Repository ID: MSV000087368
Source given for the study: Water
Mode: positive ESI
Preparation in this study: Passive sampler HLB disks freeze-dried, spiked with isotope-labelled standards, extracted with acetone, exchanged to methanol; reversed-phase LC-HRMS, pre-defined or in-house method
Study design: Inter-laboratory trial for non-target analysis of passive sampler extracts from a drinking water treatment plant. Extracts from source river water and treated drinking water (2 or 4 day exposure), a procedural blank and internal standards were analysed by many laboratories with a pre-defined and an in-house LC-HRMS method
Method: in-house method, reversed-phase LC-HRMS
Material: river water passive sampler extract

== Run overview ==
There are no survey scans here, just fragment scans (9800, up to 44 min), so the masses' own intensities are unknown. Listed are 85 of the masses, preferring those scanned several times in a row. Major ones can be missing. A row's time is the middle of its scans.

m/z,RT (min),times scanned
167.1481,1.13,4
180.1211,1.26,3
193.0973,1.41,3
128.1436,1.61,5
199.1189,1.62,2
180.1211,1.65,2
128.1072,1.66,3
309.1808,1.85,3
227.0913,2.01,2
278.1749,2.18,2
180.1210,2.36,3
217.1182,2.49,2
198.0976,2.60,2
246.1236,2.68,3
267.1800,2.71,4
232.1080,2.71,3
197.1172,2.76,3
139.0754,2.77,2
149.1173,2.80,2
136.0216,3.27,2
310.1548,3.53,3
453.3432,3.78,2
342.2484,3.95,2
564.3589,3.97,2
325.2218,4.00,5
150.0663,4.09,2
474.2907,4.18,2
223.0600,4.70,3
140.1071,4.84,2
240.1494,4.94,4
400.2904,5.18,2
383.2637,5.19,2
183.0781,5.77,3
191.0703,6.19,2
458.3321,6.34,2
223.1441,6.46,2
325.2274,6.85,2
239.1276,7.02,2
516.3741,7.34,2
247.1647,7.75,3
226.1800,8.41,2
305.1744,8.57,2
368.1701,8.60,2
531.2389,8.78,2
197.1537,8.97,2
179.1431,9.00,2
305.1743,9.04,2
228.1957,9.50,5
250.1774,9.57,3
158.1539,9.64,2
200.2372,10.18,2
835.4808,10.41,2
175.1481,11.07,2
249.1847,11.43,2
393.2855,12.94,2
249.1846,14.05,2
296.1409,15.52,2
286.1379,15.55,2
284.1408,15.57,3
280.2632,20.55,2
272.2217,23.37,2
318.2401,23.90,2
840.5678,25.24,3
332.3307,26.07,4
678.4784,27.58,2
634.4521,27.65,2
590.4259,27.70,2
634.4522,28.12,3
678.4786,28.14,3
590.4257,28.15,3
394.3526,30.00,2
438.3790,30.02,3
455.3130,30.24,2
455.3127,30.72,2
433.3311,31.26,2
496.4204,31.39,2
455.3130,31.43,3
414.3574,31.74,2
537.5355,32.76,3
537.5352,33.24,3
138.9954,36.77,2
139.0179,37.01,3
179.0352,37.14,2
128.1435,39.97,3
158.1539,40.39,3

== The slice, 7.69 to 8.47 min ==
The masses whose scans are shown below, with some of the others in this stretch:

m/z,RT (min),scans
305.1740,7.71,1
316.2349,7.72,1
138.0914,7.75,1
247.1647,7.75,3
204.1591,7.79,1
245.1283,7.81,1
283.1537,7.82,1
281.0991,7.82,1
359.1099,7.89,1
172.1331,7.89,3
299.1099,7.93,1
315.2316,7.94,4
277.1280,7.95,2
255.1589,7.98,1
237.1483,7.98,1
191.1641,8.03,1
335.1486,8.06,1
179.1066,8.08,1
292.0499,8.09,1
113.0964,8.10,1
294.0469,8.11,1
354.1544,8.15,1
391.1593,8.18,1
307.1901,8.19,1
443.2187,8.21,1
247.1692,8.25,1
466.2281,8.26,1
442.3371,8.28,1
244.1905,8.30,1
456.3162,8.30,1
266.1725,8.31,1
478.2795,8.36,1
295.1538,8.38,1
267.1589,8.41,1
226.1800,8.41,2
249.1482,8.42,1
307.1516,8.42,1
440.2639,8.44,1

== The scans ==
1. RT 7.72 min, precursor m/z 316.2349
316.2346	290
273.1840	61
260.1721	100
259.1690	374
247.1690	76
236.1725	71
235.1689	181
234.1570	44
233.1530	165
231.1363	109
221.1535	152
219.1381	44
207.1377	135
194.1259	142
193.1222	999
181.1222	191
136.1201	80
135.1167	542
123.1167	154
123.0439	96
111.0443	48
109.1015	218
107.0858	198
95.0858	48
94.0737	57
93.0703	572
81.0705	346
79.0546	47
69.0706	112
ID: Ion C21H31O2+, likely [M+H]+ of C21H30O2; structure open. The selected precursor is its M+1 isotope peak.

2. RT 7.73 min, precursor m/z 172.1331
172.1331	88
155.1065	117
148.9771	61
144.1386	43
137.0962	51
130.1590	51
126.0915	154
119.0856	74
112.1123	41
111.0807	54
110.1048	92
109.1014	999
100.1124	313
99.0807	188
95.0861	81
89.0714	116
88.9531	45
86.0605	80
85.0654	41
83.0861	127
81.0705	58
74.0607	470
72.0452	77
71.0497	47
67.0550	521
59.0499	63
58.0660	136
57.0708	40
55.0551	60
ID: The ion is C9H18NO2+.
Annotated peaks:
  55.0551 = C4H7+
  57.0708 = C4H9+
  59.0499 = C3H7O+
  67.0550 = C5H7+
  71.0497 = C4H7O+
  81.0705 = C6H9+ (loss of C3H9NO2)
  83.0861 = C6H11+ (loss of C3H7NO2)
  85.0654 = C5H9O+ (loss of C4H9NO)
  95.0861 = C7H11+ (loss of C2H7NO2)
  99.0807 = C6H11O+ (loss of C3H7NO)
  109.1014 = C8H13+ (loss of CH5NO2)
  111.0807 = C7H11O+ (loss of C2H7NO)
  119.0856 = C9H11+ (loss of 2 H2O + NH3)
  137.0962 = C9H13O+ (loss of H2O + NH3)
  155.1065 = C9H15O2+ (loss of NH3)
  172.1331 = precursor

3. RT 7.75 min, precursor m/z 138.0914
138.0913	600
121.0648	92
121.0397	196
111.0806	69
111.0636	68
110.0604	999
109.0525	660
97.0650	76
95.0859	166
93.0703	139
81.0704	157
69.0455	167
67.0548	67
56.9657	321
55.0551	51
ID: Ion C8H12NO+, likely [M+H]+ of C8H11NO; structure open.
Annotated peaks:
  55.0551 = C4H7+ (loss of C4H5NO)
  67.0548 = C5H7+ (loss of C3H5NO)
  81.0704 = C6H9+ (loss of C2H3NO)
  93.0703 = C7H9+ (loss of CH3NO)
  95.0859 = C7H11+ (loss of HNCO)
  97.0650 = C6H9O+ (loss of C2H3N)
  109.0525 = C6H7NO+•
  110.0604 = C6H8NO+ (loss of C2H4)
  111.0806 = C7H11O+ (loss of HCN)
  121.0648 = C8H9O+ (loss of NH3)
  138.0913 = precursor
Candidates for C8H11NO [M+H]+, with the chance of each:
  0.15 4-(ethylamino)phenol, CCNc1ccc(O)cc1
  0.85 none of these

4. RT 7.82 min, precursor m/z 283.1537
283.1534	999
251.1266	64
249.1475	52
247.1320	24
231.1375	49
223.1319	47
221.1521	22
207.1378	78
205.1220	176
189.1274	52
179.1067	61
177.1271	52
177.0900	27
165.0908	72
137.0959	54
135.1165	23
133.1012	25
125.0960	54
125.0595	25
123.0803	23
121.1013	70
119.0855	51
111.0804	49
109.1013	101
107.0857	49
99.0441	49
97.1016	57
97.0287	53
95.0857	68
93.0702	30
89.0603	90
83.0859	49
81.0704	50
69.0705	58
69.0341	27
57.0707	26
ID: Ion C15H23O5+, likely [M+H]+ of C15H22O5; structure open.
Annotated peaks:
  57.0707 = C4H9+
  69.0341 = C4H5O+
  69.0705 = C5H9+
  81.0704 = C6H9+
  83.0859 = C6H11+
  89.0603 = C4H9O2+
  93.0702 = C7H9+
  95.0857 = C7H11+
  97.0287 = C5H5O2+
  97.1016 = C7H13+
  99.0441 = C5H7O2+
  107.0857 = C8H11+
  109.1013 = C8H13+
  111.0804 = C7H11O+
  119.0855 = C9H11+
  121.1013 = C9H13+
  123.0803 = C8H11O+
  125.0595 = C7H9O2+
  125.0960 = C8H13O+
  133.1012 = C10H13+
  135.1165 = C10H15+
  137.0959 = C9H13O+
  165.0908 = C10H13O2+
  177.1271 = C12H17O+
  179.1067 = C11H15O2+
  189.1274 = C13H17O+ (loss of C2H6O4)
  205.1220 = C13H17O2+ (loss of C2H6O3)
  207.1378 = C13H19O2+ (loss of C2H4O3)
  247.1320 = C15H19O3+ (loss of 2 H2O)
  283.1534 = precursor
Candidates for C15H22O5 [M+H]+, with the chance of each:
  0.07 CC1(C)CC2C(O)C3=C(CC(C)(O)C2C1)C(=O)OC3O
  0.05 COC12OOC(C)(C)C=C1C(=O)C(C)(C)C(=O)C2(C)C
  0.05 artemisinin, CC1CCC2C(C)C(=O)OC3OC4(C)CCC1C32OO4
  0.83 none of these

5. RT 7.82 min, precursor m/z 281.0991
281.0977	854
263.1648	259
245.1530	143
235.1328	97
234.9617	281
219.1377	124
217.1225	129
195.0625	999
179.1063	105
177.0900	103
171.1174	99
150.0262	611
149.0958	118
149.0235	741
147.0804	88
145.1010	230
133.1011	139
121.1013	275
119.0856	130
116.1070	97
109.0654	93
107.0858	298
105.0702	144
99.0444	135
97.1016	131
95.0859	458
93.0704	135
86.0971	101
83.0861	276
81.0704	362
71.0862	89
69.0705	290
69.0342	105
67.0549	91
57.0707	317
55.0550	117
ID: Fragments with one fitting formula: 149.0958 C10H13O+, 121.1013 C9H13+, 119.0856 C9H11+, 116.1070 C6H14NO+, 107.0858 C8H11+, 105.0702 C8H9+, 99.0444 C5H7O2+, 97.1016 C7H13+, 95.0859 C7H11+, 81.0704 C6H9+. No formula scored well. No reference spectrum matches.

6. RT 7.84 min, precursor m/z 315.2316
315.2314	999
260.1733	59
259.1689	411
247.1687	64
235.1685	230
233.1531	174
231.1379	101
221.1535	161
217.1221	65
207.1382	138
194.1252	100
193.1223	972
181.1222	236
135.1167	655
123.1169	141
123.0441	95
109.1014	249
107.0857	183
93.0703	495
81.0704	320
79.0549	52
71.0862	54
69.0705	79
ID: Ion C21H31O2+, likely [M+H]+ of C21H30O2; structure open.
Annotated peaks:
  69.0705 = C5H9+
  71.0862 = C5H11+
  79.0549 = C6H7+
  81.0704 = C6H9+
  93.0703 = C7H9+
  107.0857 = C8H11+
  109.1014 = C8H13+
  123.0441 = C7H7O2+
  123.1169 = C9H15+
  135.1167 = C10H15+
  181.1222 = C11H17O2+
  193.1223 = C12H17O2+
  207.1382 = C13H19O2+
  217.1221 = C14H17O2+ (loss of C7H14)
  221.1535 = C14H21O2+ (loss of C7H10)
  231.1379 = C15H19O2+ (loss of C6H12)
  233.1531 = C15H21O2+ (loss of C6H10)
  235.1685 = C15H23O2+ (loss of C6H8)
  247.1687 = C16H23O2+ (loss of C5H8)
  259.1689 = C17H23O2+ (loss of C4H8)
  315.2314 = precursor
Candidates for C21H30O2 [M+H]+, with the chance of each:
  0.21 delta9-Tetrahydrocannabinol, CCCCCc1cc(O)c2c(c1)OC(C)(C)C1CCC(C)=CC21
  0.19 Cannabidiol, C=C(C)C1CCC(C)=CC1c1c(O)cc(CCCCC)cc1O
  0.04 Isotetrahydrocannabinol, C=C(C)C1CCC2(C)CC1c1c(O)cc(CCCCC)cc1O2
  0.04 C=C(C)C1CCC=C(C)C1c1c(O)cc(CCCCC)cc1O
  0.04 CC=CC1CCC(C)=CC1c1c(O)cc(CCCCC)cc1O
  0.48 none of these

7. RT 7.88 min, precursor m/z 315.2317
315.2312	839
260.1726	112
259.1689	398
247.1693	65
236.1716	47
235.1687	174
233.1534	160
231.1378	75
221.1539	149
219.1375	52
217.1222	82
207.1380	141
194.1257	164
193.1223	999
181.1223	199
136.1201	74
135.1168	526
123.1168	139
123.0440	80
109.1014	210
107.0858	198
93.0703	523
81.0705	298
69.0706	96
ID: Ion C21H31O2+, likely [M+H]+ of C21H30O2; structure open.
Annotated peaks:
  69.0706 = C5H9+
  81.0705 = C6H9+
  93.0703 = C7H9+
  107.0858 = C8H11+
  109.1014 = C8H13+
  123.0440 = C7H7O2+
  123.1168 = C9H15+
  135.1168 = C10H15+
  181.1223 = C11H17O2+
  193.1223 = C12H17O2+
  207.1380 = C13H19O2+
  217.1222 = C14H17O2+ (loss of C7H14)
  219.1375 = C14H19O2+ (loss of C7H12)
  221.1539 = C14H21O2+ (loss of C7H10)
  231.1378 = C15H19O2+ (loss of C6H12)
  233.1534 = C15H21O2+ (loss of C6H10)
  235.1687 = C15H23O2+ (loss of C6H8)
  247.1693 = C16H23O2+ (loss of C5H8)
  259.1689 = C17H23O2+ (loss of C4H8)
  315.2312 = precursor
Candidates for C21H30O2 [M+H]+, with the chance of each:
  0.21 delta9-Tetrahydrocannabinol, CCCCCc1cc(O)c2c(c1)OC(C)(C)C1CCC(C)=CC21
  0.19 Cannabidiol, C=C(C)C1CCC(C)=CC1c1c(O)cc(CCCCC)cc1O
  0.04 Isotetrahydrocannabinol, C=C(C)C1CCC2(C)CC1c1c(O)cc(CCCCC)cc1O2
  0.04 C=C(C)C1CCC=C(C)C1c1c(O)cc(CCCCC)cc1O
  0.04 CC=CC1CCC(C)=CC1c1c(O)cc(CCCCC)cc1O
  0.48 none of these

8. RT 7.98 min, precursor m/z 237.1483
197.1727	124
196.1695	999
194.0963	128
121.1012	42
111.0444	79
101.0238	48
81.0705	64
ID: Ion C14H21O3+, likely [M+H]+ of C14H20O3; structure open. Much of the strong signal is not assigned to this ion.

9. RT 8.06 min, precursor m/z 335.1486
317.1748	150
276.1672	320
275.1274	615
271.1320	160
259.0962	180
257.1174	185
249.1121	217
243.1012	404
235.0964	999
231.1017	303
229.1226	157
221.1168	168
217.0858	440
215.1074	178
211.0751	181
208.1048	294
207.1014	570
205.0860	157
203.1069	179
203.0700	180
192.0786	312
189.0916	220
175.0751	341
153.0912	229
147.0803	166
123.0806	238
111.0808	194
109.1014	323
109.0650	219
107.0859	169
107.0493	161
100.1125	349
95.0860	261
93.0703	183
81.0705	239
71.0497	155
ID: Ion C18H23O6+, likely [M+H]+ of C18H22O6; structure open.
Annotated peaks:
  71.0497 = C4H7O+
  81.0705 = C6H9+
  93.0703 = C7H9+
  95.0860 = C7H11+
  107.0493 = C7H7O+
  107.0859 = C8H11+
  109.0650 = C7H9O+
  109.1014 = C8H13+
  111.0808 = C7H11O+
  123.0806 = C8H11O+
  147.0803 = C10H11O+
  153.0912 = C9H13O2+
  175.0751 = C11H11O2+
  189.0916 = C12H13O2+
  192.0786 = C11H12O3+•
  203.0700 = C12H11O3+
  203.1069 = C13H15O2+
  205.0860 = C12H13O3+
  207.1014 = C12H15O3+
  215.1074 = C14H15O2+
  217.0858 = C13H13O3+
  221.1168 = C13H17O3+
  229.1226 = C15H17O2+
  231.1017 = C14H15O3+
  235.0964 = C13H15O4+
  243.1012 = C15H15O3+ (loss of C3H8O3)
  249.1121 = C14H17O4+ (loss of C4H6O2)
  257.1174 = C16H17O3+ (loss of C2H6O3)
  259.0962 = C15H15O4+ (loss of C3H8O2)
  271.1320 = C17H19O3+ (loss of CH2O2 + H2O)
  275.1274 = C16H19O4+ (loss of C2H4O2)

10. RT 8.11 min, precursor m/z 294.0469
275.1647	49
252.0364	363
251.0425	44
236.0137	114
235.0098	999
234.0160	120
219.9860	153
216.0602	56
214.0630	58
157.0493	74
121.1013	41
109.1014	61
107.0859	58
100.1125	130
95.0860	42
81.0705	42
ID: Tentative composition C12H16Cl2NO3+. The selected precursor is its M+2 isotope peak.

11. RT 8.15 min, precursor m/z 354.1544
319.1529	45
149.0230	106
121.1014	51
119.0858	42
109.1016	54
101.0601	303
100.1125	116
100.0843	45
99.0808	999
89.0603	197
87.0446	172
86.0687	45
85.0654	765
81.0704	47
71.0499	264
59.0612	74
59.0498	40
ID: Ion C17H24NO7+, likely [M+NH4]+ of C17H20O7; structure open.
Annotated peaks:
  59.0498 = C3H7O+
  71.0499 = C4H7O+
  81.0704 = C6H9+
  85.0654 = C5H9O+
  87.0446 = C4H7O2+
  89.0603 = C4H9O2+
  99.0808 = C6H11O+
  101.0601 = C5H9O2+
  109.1016 = C8H13+
  119.0858 = C9H11+
  121.1014 = C9H13+
  149.0230 = C8H5O3+

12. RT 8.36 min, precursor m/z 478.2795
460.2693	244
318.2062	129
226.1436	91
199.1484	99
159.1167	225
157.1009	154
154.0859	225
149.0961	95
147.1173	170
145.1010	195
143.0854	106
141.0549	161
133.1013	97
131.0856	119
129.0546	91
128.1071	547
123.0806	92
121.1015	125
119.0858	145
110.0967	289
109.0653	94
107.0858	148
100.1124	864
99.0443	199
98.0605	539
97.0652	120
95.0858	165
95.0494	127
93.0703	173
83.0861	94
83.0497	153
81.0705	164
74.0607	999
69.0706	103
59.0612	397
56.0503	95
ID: The ion is C26H40NO7+.
Annotated peaks:
  56.0503 = C3H6N+
  69.0706 = C5H9+
  74.0607 = C3H8NO+
  81.0705 = C6H9+
  83.0497 = C5H7O+
  83.0861 = C6H11+
  93.0703 = C7H9+
  95.0494 = C6H7O+
  95.0858 = C7H11+
  97.0652 = C6H9O+
  98.0605 = C5H8NO+
  99.0443 = C5H7O2+
  100.1124 = C6H14N+
  107.0858 = C8H11+
  109.0653 = C7H9O+
  110.0967 = C7H12N+
  119.0858 = C9H11+
  121.1015 = C9H13+
  123.0806 = C8H11O+
  128.1071 = C7H14NO+
  129.0546 = C6H9O3+
  131.0856 = C10H11+
  133.1013 = C10H13+
  141.0549 = C7H9O3+
  143.0854 = C11H11+
  145.1010 = C11H13+
  147.1173 = C11H15+
  149.0961 = C10H13O+
  154.0859 = C8H12NO2+
  157.1009 = C12H13+
  159.1167 = C12H15+
  199.1484 = C15H19+
  226.1436 = C12H20NO3+
  318.2062 = C19H28NO3+
  460.2693 = C26H38NO6+ (loss of H2O)

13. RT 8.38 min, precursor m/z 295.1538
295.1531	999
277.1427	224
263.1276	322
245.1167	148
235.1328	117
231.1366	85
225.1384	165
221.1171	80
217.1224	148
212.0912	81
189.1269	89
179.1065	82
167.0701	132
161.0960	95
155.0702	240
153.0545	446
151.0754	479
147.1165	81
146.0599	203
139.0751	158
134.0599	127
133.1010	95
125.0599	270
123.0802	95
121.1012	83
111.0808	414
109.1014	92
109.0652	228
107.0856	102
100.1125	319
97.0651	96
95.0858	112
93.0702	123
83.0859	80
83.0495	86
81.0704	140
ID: The ion is C16H23O5+.
Annotated peaks:
  81.0704 = C6H9+
  83.0495 = C5H7O+
  83.0859 = C6H11+
  93.0702 = C7H9+
  95.0858 = C7H11+
  97.0651 = C6H9O+
  107.0856 = C8H11+
  109.0652 = C7H9O+
  109.1014 = C8H13+
  111.0808 = C7H11O+
  121.1012 = C9H13+
  123.0802 = C8H11O+
  125.0599 = C7H9O2+
  133.1010 = C10H13+
  139.0751 = C8H11O2+
  147.1165 = C11H15+
  151.0754 = C9H11O2+
  153.0545 = C8H9O3+
  155.0702 = C8H11O3+
  161.0960 = C11H13O+
  167.0701 = C9H11O3+
  179.1065 = C11H15O2+
  189.1269 = C13H17O+
  217.1224 = C14H17O2+ (loss of C2H6O3)
  221.1171 = C13H17O3+ (loss of C3H6O2)
  235.1328 = C14H19O3+ (loss of C2H4O2)
  245.1167 = C15H17O3+
  263.1276 = C15H19O4+ (loss of CH4O)
  277.1427 = C16H21O4+ (loss of H2O)
  295.1531 = precursor

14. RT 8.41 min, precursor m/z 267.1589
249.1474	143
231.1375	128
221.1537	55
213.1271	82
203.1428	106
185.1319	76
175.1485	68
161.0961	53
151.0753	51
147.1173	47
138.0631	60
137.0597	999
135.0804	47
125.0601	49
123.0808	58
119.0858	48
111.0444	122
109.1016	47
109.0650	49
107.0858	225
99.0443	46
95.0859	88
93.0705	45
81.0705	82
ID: The ion is C15H23O4+.
Annotated peaks:
  81.0705 = C6H9+
  93.0705 = C7H9+
  95.0859 = C7H11+
  99.0443 = C5H7O2+
  107.0858 = C8H11+
  109.0650 = C7H9O+
  109.1016 = C8H13+
  111.0444 = C6H7O2+
  119.0858 = C9H11+
  123.0808 = C8H11O+
  125.0601 = C7H9O2+
  135.0804 = C9H11O+
  137.0597 = C8H9O2+
  147.1173 = C11H15+
  151.0753 = C9H11O2+
  161.0961 = C11H13O+
  175.1485 = C13H19+ (loss of C2H4O4)
  185.1319 = C14H17+
  203.1428 = C14H19O+ (loss of CH2O2 + H2O)
  213.1271 = C15H17O+ (loss of 3 H2O)
  221.1537 = C14H21O2+ (loss of CH2O2)
  231.1375 = C15H19O2+ (loss of 2 H2O)

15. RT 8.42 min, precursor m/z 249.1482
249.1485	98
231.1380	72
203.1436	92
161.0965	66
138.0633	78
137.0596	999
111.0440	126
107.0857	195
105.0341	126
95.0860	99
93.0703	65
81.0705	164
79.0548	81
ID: Ion C15H21O3+, likely [M+H]+ of C15H20O3; structure open.
Annotated peaks:
  79.0548 = C6H7+
  81.0705 = C6H9+
  93.0703 = C7H9+
  95.0860 = C7H11+
  105.0341 = C7H5O+
  107.0857 = C8H11+
  111.0440 = C6H7O2+
  137.0596 = C8H9O2+
  161.0965 = C11H13O+ (loss of C4H8O2)
  203.1436 = C14H19O+ (loss of CH2O2)
  231.1380 = C15H19O2+ (loss of H2O)
  249.1485 = precursor

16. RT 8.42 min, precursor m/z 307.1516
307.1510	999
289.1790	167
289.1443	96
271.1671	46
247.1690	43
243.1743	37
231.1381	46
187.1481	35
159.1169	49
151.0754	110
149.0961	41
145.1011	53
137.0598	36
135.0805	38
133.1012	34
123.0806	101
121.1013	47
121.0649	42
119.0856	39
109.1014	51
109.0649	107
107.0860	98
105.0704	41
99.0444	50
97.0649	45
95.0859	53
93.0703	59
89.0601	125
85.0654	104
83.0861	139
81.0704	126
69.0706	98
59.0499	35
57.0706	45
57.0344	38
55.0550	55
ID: Fragments with one fitting formula: 151.0754 C9H11O2+, 149.0961 C10H13O+, 145.1011 C11H13+, 137.0598 C8H9O2+, 135.0805 C9H11O+, 133.1012 C10H13+, 123.0806 C8H11O+, 121.1013 C9H13+, 121.0649 C8H9O+, 119.0856 C9H11+, 109.1014 C8H13+, 109.0649 C7H9O+, 107.0860 C8H11+, 105.0704 C8H9+, 99.0444 C5H7O2+, 97.0649 C6H9O+, 95.0859 C7H11+, 93.0703 C7H9+, 89.0601 C4H9O2+, 81.0704 C6H9+. Commonly read as 89.0601 (polyethylene glycol unit), though other structures fit. No formula scored well. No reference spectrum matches.

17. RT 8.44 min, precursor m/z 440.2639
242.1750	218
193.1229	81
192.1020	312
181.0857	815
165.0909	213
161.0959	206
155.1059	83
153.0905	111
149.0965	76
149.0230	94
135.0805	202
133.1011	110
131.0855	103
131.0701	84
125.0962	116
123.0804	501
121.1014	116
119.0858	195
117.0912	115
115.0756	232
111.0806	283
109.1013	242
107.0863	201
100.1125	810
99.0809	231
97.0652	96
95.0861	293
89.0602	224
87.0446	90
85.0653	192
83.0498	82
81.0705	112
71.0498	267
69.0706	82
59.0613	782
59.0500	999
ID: The ion is C23H38NO7+.
Annotated peaks:
  59.0500 = C3H7O+
  69.0706 = C5H9+
  71.0498 = C4H7O+
  81.0705 = C6H9+
  83.0498 = C5H7O+
  85.0653 = C5H9O+
  87.0446 = C4H7O2+
  89.0602 = C4H9O2+
  95.0861 = C7H11+
  97.0652 = C6H9O+
  99.0809 = C6H11O+
  107.0863 = C8H11+
  109.1013 = C8H13+
  111.0806 = C7H11O+
  115.0756 = C6H11O2+
  117.0912 = C6H13O2+
  119.0858 = C9H11+
  121.1014 = C9H13+
  123.0804 = C8H11O+
  125.0962 = C8H13O+
  131.0701 = C6H11O3+
  131.0855 = C10H11+
  133.1011 = C10H13+
  135.0805 = C9H11O+
  149.0230 = C8H5O3+
  149.0965 = C10H13O+
  153.0905 = C9H13O2+
  155.1059 = C9H15O2+
  161.0959 = C11H13O+
  165.0909 = C10H13O2+
  181.0857 = C10H13O3+
  192.1020 = C11H14NO2+
  193.1229 = C12H17O2+
  242.1750 = C13H24NO3+

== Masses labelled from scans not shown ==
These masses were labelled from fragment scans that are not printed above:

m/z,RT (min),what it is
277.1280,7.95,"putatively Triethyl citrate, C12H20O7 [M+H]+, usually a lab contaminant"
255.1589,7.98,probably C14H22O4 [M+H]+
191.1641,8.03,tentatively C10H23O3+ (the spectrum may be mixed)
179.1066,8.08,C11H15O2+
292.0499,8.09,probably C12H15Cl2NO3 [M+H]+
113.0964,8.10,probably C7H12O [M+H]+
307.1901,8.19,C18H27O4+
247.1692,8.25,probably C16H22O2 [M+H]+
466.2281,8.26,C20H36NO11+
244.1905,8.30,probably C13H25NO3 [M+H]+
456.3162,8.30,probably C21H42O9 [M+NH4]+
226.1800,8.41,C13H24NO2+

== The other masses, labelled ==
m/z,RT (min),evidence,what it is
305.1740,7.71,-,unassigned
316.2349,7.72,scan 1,perhaps an isotope peak of C21H31O2+
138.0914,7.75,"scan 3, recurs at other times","probably C8H11NO [M+H]+ (perhaps background, or a peak's tail)"
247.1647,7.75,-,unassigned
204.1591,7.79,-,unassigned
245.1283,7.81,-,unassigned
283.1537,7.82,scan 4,probably C15H22O5 [M+H]+
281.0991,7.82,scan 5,unassigned
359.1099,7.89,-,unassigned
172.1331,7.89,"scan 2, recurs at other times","C9H18NO2+ (perhaps background, or a peak's tail)"
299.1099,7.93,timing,"probably [M+Na]+ of the molecule that gives 277.1280 (putatively Triethyl citrate), usually a lab contaminant"
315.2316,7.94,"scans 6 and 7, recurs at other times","probably C21H30O2 [M+H]+ (perhaps background, or a peak's tail)"
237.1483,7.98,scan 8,probably C14H20O3 [M+H]+ (the spectrum may be mixed)
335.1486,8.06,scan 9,probably C18H22O6 [M+H]+
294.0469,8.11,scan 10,perhaps an isotope peak of C12H16Cl2NO3+
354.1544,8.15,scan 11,probably C17H20O7 [M+NH4]+
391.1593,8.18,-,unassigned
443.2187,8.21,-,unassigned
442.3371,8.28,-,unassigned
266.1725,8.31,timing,probably [M+Na]+ of the molecule that gives 244.1905 (C13H25NO3)
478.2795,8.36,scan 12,C26H40NO7+
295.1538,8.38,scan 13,C16H23O5+
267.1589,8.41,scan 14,C15H23O4+
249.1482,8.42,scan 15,probably C15H20O3 [M+H]+
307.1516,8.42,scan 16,unassigned
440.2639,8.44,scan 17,C23H38NO7+

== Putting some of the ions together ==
- At 7.95 min, 2 masses probably come from one molecule, putatively Triethyl citrate (C12H20O7), usually a lab contaminant: 277.1280 [M+H]+ and 299.1099 [M+Na]+.
- At 8.30 min, 2 masses probably come from one molecule, C13H25NO3: 244.1905 [M+H]+ and 266.1725 [M+Na]+.